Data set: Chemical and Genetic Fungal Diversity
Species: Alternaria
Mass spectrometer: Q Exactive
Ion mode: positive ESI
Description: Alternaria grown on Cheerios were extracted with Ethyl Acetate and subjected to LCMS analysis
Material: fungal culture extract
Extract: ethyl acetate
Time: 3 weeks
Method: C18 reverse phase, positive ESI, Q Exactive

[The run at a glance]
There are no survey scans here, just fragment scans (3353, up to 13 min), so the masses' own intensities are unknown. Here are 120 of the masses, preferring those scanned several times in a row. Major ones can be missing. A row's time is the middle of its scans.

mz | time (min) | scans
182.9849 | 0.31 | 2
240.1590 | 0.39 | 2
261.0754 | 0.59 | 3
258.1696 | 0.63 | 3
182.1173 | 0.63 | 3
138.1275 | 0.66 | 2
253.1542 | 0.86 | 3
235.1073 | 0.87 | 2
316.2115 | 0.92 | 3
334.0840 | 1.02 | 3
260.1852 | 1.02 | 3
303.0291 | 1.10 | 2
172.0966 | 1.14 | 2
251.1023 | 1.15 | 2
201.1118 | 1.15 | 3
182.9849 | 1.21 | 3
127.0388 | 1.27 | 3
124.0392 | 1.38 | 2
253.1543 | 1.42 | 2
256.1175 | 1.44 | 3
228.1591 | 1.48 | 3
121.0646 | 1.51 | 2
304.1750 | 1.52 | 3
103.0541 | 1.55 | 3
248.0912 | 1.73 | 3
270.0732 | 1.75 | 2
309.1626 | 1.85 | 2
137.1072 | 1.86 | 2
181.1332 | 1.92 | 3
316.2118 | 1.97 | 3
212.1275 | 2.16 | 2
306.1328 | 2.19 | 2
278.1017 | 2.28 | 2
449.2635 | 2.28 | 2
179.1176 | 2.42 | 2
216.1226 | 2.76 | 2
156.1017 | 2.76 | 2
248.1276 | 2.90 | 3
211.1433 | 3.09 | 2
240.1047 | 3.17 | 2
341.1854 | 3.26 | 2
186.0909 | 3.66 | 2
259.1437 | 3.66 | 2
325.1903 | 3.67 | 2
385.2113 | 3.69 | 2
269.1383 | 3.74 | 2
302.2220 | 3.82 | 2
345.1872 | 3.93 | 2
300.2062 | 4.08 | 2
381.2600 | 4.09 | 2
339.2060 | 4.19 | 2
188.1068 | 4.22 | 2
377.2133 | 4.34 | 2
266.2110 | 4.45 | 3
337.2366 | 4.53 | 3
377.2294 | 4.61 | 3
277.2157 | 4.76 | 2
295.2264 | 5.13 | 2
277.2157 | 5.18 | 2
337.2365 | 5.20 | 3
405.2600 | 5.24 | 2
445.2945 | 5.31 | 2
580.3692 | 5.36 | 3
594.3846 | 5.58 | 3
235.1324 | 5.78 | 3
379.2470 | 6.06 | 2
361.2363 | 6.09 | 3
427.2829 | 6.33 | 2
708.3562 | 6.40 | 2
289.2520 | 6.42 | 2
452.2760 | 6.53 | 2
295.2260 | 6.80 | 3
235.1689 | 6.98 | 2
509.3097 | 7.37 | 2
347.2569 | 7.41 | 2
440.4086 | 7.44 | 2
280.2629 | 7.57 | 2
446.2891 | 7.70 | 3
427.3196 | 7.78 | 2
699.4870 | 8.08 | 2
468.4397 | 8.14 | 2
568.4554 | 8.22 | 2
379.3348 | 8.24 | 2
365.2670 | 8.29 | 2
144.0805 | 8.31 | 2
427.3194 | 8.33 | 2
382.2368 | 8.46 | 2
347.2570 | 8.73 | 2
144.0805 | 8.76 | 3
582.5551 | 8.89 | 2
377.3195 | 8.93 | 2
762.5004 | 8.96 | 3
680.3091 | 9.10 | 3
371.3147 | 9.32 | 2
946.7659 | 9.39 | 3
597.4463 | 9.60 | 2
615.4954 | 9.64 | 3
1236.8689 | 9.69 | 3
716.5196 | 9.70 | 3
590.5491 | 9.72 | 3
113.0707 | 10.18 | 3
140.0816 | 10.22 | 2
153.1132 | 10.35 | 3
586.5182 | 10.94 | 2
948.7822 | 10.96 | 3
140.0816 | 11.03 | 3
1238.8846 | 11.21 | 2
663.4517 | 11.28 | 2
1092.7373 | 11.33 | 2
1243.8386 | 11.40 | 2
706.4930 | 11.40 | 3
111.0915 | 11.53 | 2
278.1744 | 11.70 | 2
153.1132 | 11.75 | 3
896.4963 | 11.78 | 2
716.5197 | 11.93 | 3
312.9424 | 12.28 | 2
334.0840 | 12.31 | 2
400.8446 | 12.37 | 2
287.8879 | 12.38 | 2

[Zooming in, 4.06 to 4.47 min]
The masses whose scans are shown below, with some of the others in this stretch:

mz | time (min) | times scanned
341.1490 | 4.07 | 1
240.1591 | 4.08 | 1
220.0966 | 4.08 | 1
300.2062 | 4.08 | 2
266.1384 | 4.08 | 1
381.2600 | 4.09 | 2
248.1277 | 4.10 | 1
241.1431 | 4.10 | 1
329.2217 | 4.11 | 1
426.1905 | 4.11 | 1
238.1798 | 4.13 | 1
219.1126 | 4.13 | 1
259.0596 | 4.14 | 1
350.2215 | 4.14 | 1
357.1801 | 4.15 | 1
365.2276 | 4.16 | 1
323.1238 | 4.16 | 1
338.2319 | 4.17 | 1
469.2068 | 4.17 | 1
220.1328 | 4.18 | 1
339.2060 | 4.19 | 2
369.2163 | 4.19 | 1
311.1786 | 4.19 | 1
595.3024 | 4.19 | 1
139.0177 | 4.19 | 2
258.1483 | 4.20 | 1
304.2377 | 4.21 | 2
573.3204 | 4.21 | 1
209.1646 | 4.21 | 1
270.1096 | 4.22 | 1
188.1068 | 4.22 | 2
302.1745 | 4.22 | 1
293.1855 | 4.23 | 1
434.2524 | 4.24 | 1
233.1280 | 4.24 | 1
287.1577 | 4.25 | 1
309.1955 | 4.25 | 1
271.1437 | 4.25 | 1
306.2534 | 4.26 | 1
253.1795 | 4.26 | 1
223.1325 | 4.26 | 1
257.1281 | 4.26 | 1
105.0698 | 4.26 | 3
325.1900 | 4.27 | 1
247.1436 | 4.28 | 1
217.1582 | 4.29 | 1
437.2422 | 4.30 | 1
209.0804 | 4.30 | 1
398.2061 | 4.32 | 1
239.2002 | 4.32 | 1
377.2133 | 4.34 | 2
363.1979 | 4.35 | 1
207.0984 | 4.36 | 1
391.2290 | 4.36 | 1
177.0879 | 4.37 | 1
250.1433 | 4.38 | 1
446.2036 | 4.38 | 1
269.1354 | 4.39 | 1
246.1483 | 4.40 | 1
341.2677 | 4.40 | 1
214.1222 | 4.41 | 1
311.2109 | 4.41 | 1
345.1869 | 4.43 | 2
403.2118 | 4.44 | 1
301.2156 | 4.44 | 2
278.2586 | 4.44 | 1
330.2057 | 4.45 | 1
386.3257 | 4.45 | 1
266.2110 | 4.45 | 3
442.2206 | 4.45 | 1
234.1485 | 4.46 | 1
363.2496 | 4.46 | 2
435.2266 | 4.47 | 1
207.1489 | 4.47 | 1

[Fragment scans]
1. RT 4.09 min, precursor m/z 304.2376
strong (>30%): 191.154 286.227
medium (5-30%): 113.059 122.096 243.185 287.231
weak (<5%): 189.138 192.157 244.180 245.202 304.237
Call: Ion C18H30N3O+, likely [M+H]+ of C18H29N3O; structure open. Confidence 0.76.
Peak formulas, by exact mass:
- m/z 122.096 C8H12N+
- m/z 191.154 C12H19N2+
- m/z 243.185 C16H23N2+
- m/z 244.180 C15H22N3+
- m/z 245.202 C16H25N2+
- m/z 286.227 C18H28N3+
- m/z 304.237 precursor

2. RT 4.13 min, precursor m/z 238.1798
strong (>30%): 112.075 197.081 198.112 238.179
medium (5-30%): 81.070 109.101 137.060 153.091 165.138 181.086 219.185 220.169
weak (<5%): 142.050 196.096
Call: Ion formula probably C14H24NO2+. Another ion of the same compound would help confirm this.

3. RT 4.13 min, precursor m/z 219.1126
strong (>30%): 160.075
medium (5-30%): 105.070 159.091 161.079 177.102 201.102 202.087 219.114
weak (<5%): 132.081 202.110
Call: Tentatively N-Acetylserotonin, CC(=O)NCCc1c[nH]c2ccc(O)cc12 or a related isomer (C12H14N2O2, [M+H]+). Confidence 0.52.
Peak formulas, by exact mass:
- m/z 105.070 C8H9+
- m/z 159.091 C10H11N2+
- m/z 160.075 C10H10NO+
- m/z 177.102 C10H13N2O+
- m/z 201.102 C12H13N2O+
- m/z 219.114 precursor

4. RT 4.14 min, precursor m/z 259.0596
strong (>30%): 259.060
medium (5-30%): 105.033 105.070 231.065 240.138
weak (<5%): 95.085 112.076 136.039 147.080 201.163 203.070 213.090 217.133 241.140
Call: Ion formula probably C14H11O5+.

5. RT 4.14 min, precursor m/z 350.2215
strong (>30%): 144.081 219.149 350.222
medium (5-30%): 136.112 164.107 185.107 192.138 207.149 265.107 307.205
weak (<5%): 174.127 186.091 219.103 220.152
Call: Ion C22H28N3O+, likely [M+H]+ of C22H27N3O; structure open. Confidence 0.77.
Peak formulas, by exact mass:
- m/z 136.112 C9H14N+
- m/z 144.081 C10H10N+
- m/z 164.107 C10H14NO+
- m/z 174.127 C12H16N+
- m/z 185.107 C12H13N2+
- m/z 186.091 C12H12NO+
- m/z 192.138 C12H18NO+
- m/z 207.149 C12H19N2O+
- m/z 219.149 C13H19N2O+
- m/z 350.222 precursor

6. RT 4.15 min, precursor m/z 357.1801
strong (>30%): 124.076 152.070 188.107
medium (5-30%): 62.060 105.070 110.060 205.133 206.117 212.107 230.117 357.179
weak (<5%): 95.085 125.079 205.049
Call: Ion C20H25N2O4+, likely [M+H]+ of C20H24N2O4; structure open. Confidence 0.84.
Peak formulas, by exact mass:
- m/z 62.060 C2H8NO+
- m/z 95.085 C7H11+
- m/z 105.070 C8H9+
- m/z 110.060 C6H8NO+
- m/z 124.076 C7H10NO+
- m/z 152.070 C8H10NO2+
- m/z 188.107 C12H14NO+
- m/z 205.133 C12H17N2O+
- m/z 206.117 C12H16NO2+
- m/z 212.107 C14H14NO+
- m/z 230.117 C14H16NO2+
- m/z 357.179 precursor

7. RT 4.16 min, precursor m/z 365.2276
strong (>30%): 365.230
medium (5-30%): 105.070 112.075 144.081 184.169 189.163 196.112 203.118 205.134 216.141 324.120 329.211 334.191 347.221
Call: Fragments with one fitting formula: 144.081 C10H10N+, 112.075 C6H10NO+, 105.070 C8H9+. No confident formula. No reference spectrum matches.

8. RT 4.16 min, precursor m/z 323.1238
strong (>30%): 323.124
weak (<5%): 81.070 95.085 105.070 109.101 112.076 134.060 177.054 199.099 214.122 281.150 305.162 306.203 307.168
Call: Fragments with one fitting formula: 112.076 C6H10NO+, 109.101 C8H13+, 105.070 C8H9+, 95.085 C7H11+, 81.070 C6H9+. No confident formula. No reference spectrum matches.

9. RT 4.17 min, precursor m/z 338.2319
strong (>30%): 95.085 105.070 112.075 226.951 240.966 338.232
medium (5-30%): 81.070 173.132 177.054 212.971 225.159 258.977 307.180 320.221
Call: Ion formula probably C19H32NO4+. Confidence 0.82.
Peak formulas, by exact mass:
- m/z 81.070 C6H9+
- m/z 95.085 C7H11+
- m/z 105.070 C8H9+
- m/z 112.075 C6H10NO+
- m/z 173.132 C13H17+
- m/z 177.054 C10H9O3+
- m/z 320.221 C19H30NO3+
- m/z 338.232 precursor

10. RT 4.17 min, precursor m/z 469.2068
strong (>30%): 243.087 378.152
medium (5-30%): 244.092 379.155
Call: Ranked ion formulas (unconfirmed): C24H29N4O6+ 0.41. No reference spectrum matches.

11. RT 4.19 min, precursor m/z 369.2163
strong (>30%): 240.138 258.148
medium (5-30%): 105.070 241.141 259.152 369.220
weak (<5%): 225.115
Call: Ion C22H29N2O3+, likely [M+H]+ of C22H28N2O3; structure open. Confidence 0.70.
Peak formulas, by exact mass:
- m/z 105.070 C8H9+
- m/z 240.138 C16H18NO+
- m/z 258.148 C16H20NO2+
- m/z 369.220 precursor

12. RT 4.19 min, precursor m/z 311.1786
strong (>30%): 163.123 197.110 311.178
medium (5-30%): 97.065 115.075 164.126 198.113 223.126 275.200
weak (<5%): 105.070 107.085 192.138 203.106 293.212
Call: Fragments with one fitting formula: 163.123 C10H15N2+, 115.075 C6H11O2+, 97.065 C6H9O+. No confident formula. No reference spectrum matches.

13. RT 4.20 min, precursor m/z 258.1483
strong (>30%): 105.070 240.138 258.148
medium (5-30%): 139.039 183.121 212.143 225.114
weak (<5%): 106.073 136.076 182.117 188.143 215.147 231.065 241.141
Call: Ion formula C16H20NO2+; adduct and structure open. Confidence 0.99.
Peak formulas, by exact mass:
- m/z 105.070 C8H9+
- m/z 212.143 C15H18N+
- m/z 225.114 C15H15NO+•
- m/z 240.138 C16H18NO+
- m/z 258.148 precursor

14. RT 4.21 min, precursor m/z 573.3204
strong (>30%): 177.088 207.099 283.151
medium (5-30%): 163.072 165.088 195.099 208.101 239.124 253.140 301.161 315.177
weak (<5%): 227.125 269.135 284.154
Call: No confident formula. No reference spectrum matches.

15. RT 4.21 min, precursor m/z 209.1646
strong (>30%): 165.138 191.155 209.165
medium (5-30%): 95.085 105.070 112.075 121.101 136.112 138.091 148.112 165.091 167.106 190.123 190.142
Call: Ion formula probably C12H21N2O+. Confidence 0.61.
Ranked candidates for C12H20N2O [M+H]+:
- 0.14 11-methyl-7,11-diazatricyclo[7.3.1.02,7]tridecan-6-one, CN1CC2CC(C1)C1CCCC(=O)N1C2
- 0.86 none of these
Peak formulas, by exact mass:
- m/z 95.085 C7H11+
- m/z 105.070 C8H9+
- m/z 112.075 C6H10NO+
- m/z 121.101 C9H13+
- m/z 136.112 C9H14N+
- m/z 138.091 C8H12NO+
- m/z 148.112 C10H14N+
- m/z 165.138 C10H17N2+
- m/z 191.155 C12H19N2+
- m/z 209.165 precursor

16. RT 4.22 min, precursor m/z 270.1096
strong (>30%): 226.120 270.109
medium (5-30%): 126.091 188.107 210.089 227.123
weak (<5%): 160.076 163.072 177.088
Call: Ion C14H17NNaO3+, likely [M+Na]+ of C14H17NO3; structure open. Confidence 0.89.
Peak formulas, by exact mass:
- m/z 126.091 C7H12NO+
- m/z 160.076 C10H10NO+
- m/z 163.072 C8H12NaO2+
- m/z 177.088 C9H14NaO2+
- m/z 188.107 C12H14NO+
- m/z 210.089 C12H13NNaO+
- m/z 226.120 C13H17NNaO+
- m/z 270.109 precursor

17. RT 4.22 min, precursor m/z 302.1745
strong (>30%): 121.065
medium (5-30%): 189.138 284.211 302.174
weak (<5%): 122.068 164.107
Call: Ion formula probably C18H24NO3+. Confidence 0.76.
Peak formulas, by exact mass:
- m/z 121.065 C8H9O+
- m/z 302.174 precursor

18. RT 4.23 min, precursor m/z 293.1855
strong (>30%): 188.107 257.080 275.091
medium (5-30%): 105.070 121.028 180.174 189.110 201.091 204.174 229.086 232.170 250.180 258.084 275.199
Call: Ion formula probably C16H25N2O3+. Another ion of the same compound would help confirm this. Confidence 0.51.
Peak formulas, by exact mass:
- m/z 105.070 C8H9+
- m/z 121.028 C7H5O2+
- m/z 180.174 C12H22N+
- m/z 188.107 C12H14NO+
- m/z 201.091 C13H13O2+
- m/z 204.174 C14H22N+
- m/z 232.170 C15H22NO+
- m/z 250.180 C15H24NO2+

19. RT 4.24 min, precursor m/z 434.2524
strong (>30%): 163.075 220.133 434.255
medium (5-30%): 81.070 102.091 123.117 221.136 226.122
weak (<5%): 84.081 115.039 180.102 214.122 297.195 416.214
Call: Ion formula probably C24H36NO6+. Confidence 0.51.
Peak formulas, by exact mass:
- m/z 81.070 C6H9+
- m/z 84.081 C5H10N+
- m/z 102.091 C5H12NO+
- m/z 115.039 C5H7O3+
- m/z 123.117 C9H15+
- m/z 163.075 C10H11O2+
- m/z 214.122 C14H16NO+
- m/z 220.133 C13H18NO2+
- m/z 226.122 C15H16NO+
- m/z 434.255 precursor

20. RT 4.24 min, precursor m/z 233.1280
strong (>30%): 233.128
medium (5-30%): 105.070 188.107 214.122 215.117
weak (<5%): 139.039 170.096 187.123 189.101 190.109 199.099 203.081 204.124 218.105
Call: Ion C13H17N2O2+, likely [M+H]+ of C13H16N2O2; structure open. Confidence 0.82.
Peak formulas, by exact mass:
- m/z 105.070 C8H9+
- m/z 170.096 C12H12N+
- m/z 187.123 C12H15N2+
- m/z 188.107 C12H14NO+
- m/z 203.081 C11H11N2O2+
- m/z 215.117 C13H15N2O+
- m/z 218.105 C12H14N2O2+•
- m/z 233.128 precursor

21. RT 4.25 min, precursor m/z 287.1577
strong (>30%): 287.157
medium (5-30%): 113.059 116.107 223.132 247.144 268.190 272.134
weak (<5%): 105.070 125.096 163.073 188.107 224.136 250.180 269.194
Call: Fragments with one fitting formula: 116.107 C6H14NO+, 105.070 C8H9+. No confident formula. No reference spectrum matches.

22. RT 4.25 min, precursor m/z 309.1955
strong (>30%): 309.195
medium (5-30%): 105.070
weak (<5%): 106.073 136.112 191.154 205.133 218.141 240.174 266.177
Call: Ion formula C20H25N2O+; adduct and structure open. Confidence 0.99.
Peak formulas, by exact mass:
- m/z 105.070 C8H9+
- m/z 136.112 C9H14N+
- m/z 205.133 C12H17N2O+
- m/z 240.174 C17H22N+
- m/z 309.195 precursor

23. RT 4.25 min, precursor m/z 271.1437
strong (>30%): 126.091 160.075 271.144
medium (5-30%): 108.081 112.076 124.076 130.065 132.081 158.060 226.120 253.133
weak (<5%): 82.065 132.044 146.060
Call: Ion formula C16H19N2O2+; adduct and structure open. Confidence 0.93.
Peak formulas, by exact mass:
- m/z 82.065 C5H8N+
- m/z 108.081 C7H10N+
- m/z 112.076 C6H10NO+
- m/z 124.076 C7H10NO+
- m/z 126.091 C7H12NO+
- m/z 130.065 C9H8N+
- m/z 132.044 C8H6NO+
- m/z 132.081 C9H10N+
- m/z 146.060 C9H8NO+
- m/z 158.060 C10H8NO+
- m/z 160.075 C10H10NO+
- m/z 253.133 C16H17N2O+
- m/z 271.144 precursor

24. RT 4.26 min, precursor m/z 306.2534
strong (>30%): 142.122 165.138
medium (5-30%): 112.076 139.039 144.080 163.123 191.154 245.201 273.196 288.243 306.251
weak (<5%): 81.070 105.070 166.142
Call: Ion formula probably C18H32N3O+. Confidence 0.64.
Peak formulas, by exact mass:
- m/z 105.070 C8H9+
- m/z 112.076 C6H10NO+
- m/z 142.122 C8H16NO+
- m/z 144.080 C10H10N+
- m/z 163.123 C10H15N2+
- m/z 165.138 C10H17N2+
- m/z 191.154 C12H19N2+
- m/z 245.201 C16H25N2+
- m/z 288.243 C18H30N3+
- m/z 306.251 precursor

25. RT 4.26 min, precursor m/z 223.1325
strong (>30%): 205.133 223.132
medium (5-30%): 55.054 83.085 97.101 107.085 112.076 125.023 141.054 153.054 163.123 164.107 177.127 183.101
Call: Ion formula C13H19O3+; adduct and structure open. This scan alone may not settle the call. Confidence 0.90.
Peak formulas, by exact mass:
- m/z 55.054 C4H7+
- m/z 83.085 C6H11+
- m/z 97.101 C7H13+
- m/z 107.085 C8H11+
- m/z 125.023 C6H5O3+
- m/z 141.054 C7H9O3+
- m/z 153.054 C8H9O3+
- m/z 177.127 C12H17O+
- m/z 183.101 C10H15O3+
- m/z 223.132 precursor

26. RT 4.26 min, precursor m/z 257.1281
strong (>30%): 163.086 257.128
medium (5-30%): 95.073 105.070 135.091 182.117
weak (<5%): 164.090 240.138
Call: Ion formula C15H17N2O2+; adduct and structure open. Confidence 1.00.
Peak formulas, by exact mass:
- m/z 105.070 C8H9+
- m/z 135.091 C8H11N2+
- m/z 163.086 C9H11N2O+
- m/z 257.128 precursor

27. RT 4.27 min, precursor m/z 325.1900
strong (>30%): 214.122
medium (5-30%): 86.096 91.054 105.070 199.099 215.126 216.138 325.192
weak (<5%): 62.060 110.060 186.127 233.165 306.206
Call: Ion formula C20H25N2O2+; adduct and structure open. Confidence 0.99.
Peak formulas, by exact mass:
- m/z 86.096 C5H12N+
- m/z 91.054 C7H7+
- m/z 105.070 C8H9+
- m/z 186.127 C13H16N+
- m/z 199.099 C13H13NO+•
- m/z 214.122 C14H16NO+
- m/z 216.138 C14H18NO+
- m/z 325.192 precursor

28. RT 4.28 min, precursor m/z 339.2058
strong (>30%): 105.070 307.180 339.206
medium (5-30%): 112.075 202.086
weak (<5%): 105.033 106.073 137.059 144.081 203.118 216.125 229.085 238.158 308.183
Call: Ion C21H27N2O2+, likely [M+H]+ of C21H26N2O2; structure open. Confidence 0.95.
Peak formulas, by exact mass:
- m/z 105.033 C7H5O+
- m/z 105.070 C8H9+
- m/z 112.075 C6H10NO+
- m/z 202.086 C12H12NO2+
- m/z 203.118 C12H15N2O+
- m/z 238.158 C17H20N+
- m/z 307.180 C20H23N2O+
- m/z 339.206 precursor

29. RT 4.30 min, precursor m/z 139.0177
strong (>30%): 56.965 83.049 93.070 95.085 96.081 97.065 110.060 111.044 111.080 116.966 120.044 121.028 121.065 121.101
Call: Likely calcium adduct ion: CaC4H7N2O+. This scan alone may not settle the call. Confidence 0.77.

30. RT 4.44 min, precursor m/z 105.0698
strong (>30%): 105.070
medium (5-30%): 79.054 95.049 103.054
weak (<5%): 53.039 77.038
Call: Ion formula C8H9+; adduct and structure open. Confidence 1.00.
Peak formulas, by exact mass:
- m/z 53.039 C4H5+
- m/z 79.054 C6H7+
- m/z 105.070 precursor

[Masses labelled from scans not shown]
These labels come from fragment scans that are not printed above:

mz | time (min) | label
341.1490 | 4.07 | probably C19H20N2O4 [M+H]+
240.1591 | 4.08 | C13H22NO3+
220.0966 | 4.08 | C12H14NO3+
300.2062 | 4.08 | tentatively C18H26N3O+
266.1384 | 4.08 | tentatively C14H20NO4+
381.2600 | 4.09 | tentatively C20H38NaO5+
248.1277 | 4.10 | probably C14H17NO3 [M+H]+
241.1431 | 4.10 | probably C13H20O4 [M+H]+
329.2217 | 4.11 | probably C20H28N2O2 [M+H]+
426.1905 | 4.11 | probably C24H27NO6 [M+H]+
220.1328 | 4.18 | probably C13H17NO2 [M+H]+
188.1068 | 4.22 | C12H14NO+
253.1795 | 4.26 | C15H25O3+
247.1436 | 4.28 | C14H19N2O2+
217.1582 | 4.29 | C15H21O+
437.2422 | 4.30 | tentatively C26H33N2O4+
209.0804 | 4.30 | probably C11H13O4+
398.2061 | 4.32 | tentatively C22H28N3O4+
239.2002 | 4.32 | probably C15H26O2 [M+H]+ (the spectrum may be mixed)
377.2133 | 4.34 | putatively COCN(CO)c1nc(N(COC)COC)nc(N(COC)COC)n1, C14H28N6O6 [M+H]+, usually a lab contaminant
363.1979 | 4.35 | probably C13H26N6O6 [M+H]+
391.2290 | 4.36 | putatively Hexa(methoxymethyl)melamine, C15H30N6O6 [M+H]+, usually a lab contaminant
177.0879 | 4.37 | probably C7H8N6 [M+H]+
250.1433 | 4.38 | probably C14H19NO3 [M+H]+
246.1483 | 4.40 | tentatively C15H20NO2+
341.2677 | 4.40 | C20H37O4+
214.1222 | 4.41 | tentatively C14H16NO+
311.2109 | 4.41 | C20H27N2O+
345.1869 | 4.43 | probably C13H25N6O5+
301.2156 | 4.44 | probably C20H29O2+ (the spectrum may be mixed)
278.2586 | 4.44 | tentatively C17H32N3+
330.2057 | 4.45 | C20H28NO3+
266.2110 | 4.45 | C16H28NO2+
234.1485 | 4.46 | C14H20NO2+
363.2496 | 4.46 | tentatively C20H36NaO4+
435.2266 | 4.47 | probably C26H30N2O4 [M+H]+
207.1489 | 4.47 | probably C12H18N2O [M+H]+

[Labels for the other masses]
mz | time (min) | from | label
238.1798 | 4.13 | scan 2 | tentatively C14H24NO2+
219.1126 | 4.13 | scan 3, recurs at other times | tentatively N-Acetylserotonin or an isomer, C12H14N2O2 [M+H]+ (perhaps background, or a peak's tail)
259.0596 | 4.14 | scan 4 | tentatively C14H11O5+
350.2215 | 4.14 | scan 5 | probably C22H27N3O [M+H]+
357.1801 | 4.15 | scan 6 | probably C20H24N2O4 [M+H]+
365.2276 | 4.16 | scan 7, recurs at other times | unknown (perhaps background, or a peak's tail)
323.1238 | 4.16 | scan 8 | unknown
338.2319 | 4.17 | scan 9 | tentatively C19H32NO4+
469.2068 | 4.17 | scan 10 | unknown
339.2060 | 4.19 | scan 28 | probably C21H26N2O2 [M+H]+
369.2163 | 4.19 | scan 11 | probably C22H28N2O3 [M+H]+
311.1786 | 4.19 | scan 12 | unknown
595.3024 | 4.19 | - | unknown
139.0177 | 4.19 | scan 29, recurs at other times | probably a calcium adduct ion (perhaps background, or a peak's tail)
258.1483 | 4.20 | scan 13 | C16H20NO2+
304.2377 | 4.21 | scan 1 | probably C18H29N3O [M+H]+
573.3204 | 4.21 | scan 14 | unknown
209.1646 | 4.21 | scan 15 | tentatively C12H21N2O+
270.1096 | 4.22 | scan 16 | probably C14H17NO3 [M+Na]+
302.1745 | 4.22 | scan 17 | tentatively C18H24NO3+
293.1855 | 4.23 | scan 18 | tentatively C16H25N2O3+
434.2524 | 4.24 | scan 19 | tentatively C24H36NO6+
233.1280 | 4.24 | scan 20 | probably C13H16N2O2 [M+H]+
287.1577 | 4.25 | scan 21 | unknown
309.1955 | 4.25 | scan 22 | C20H25N2O+
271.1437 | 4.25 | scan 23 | C16H19N2O2+
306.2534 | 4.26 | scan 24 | tentatively C18H32N3O+
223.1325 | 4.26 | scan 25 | probably C13H19O3+
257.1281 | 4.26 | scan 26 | C15H17N2O2+
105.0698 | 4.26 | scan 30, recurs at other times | C8H9+ (perhaps background, or a peak's tail)
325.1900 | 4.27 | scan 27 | C20H25N2O2+
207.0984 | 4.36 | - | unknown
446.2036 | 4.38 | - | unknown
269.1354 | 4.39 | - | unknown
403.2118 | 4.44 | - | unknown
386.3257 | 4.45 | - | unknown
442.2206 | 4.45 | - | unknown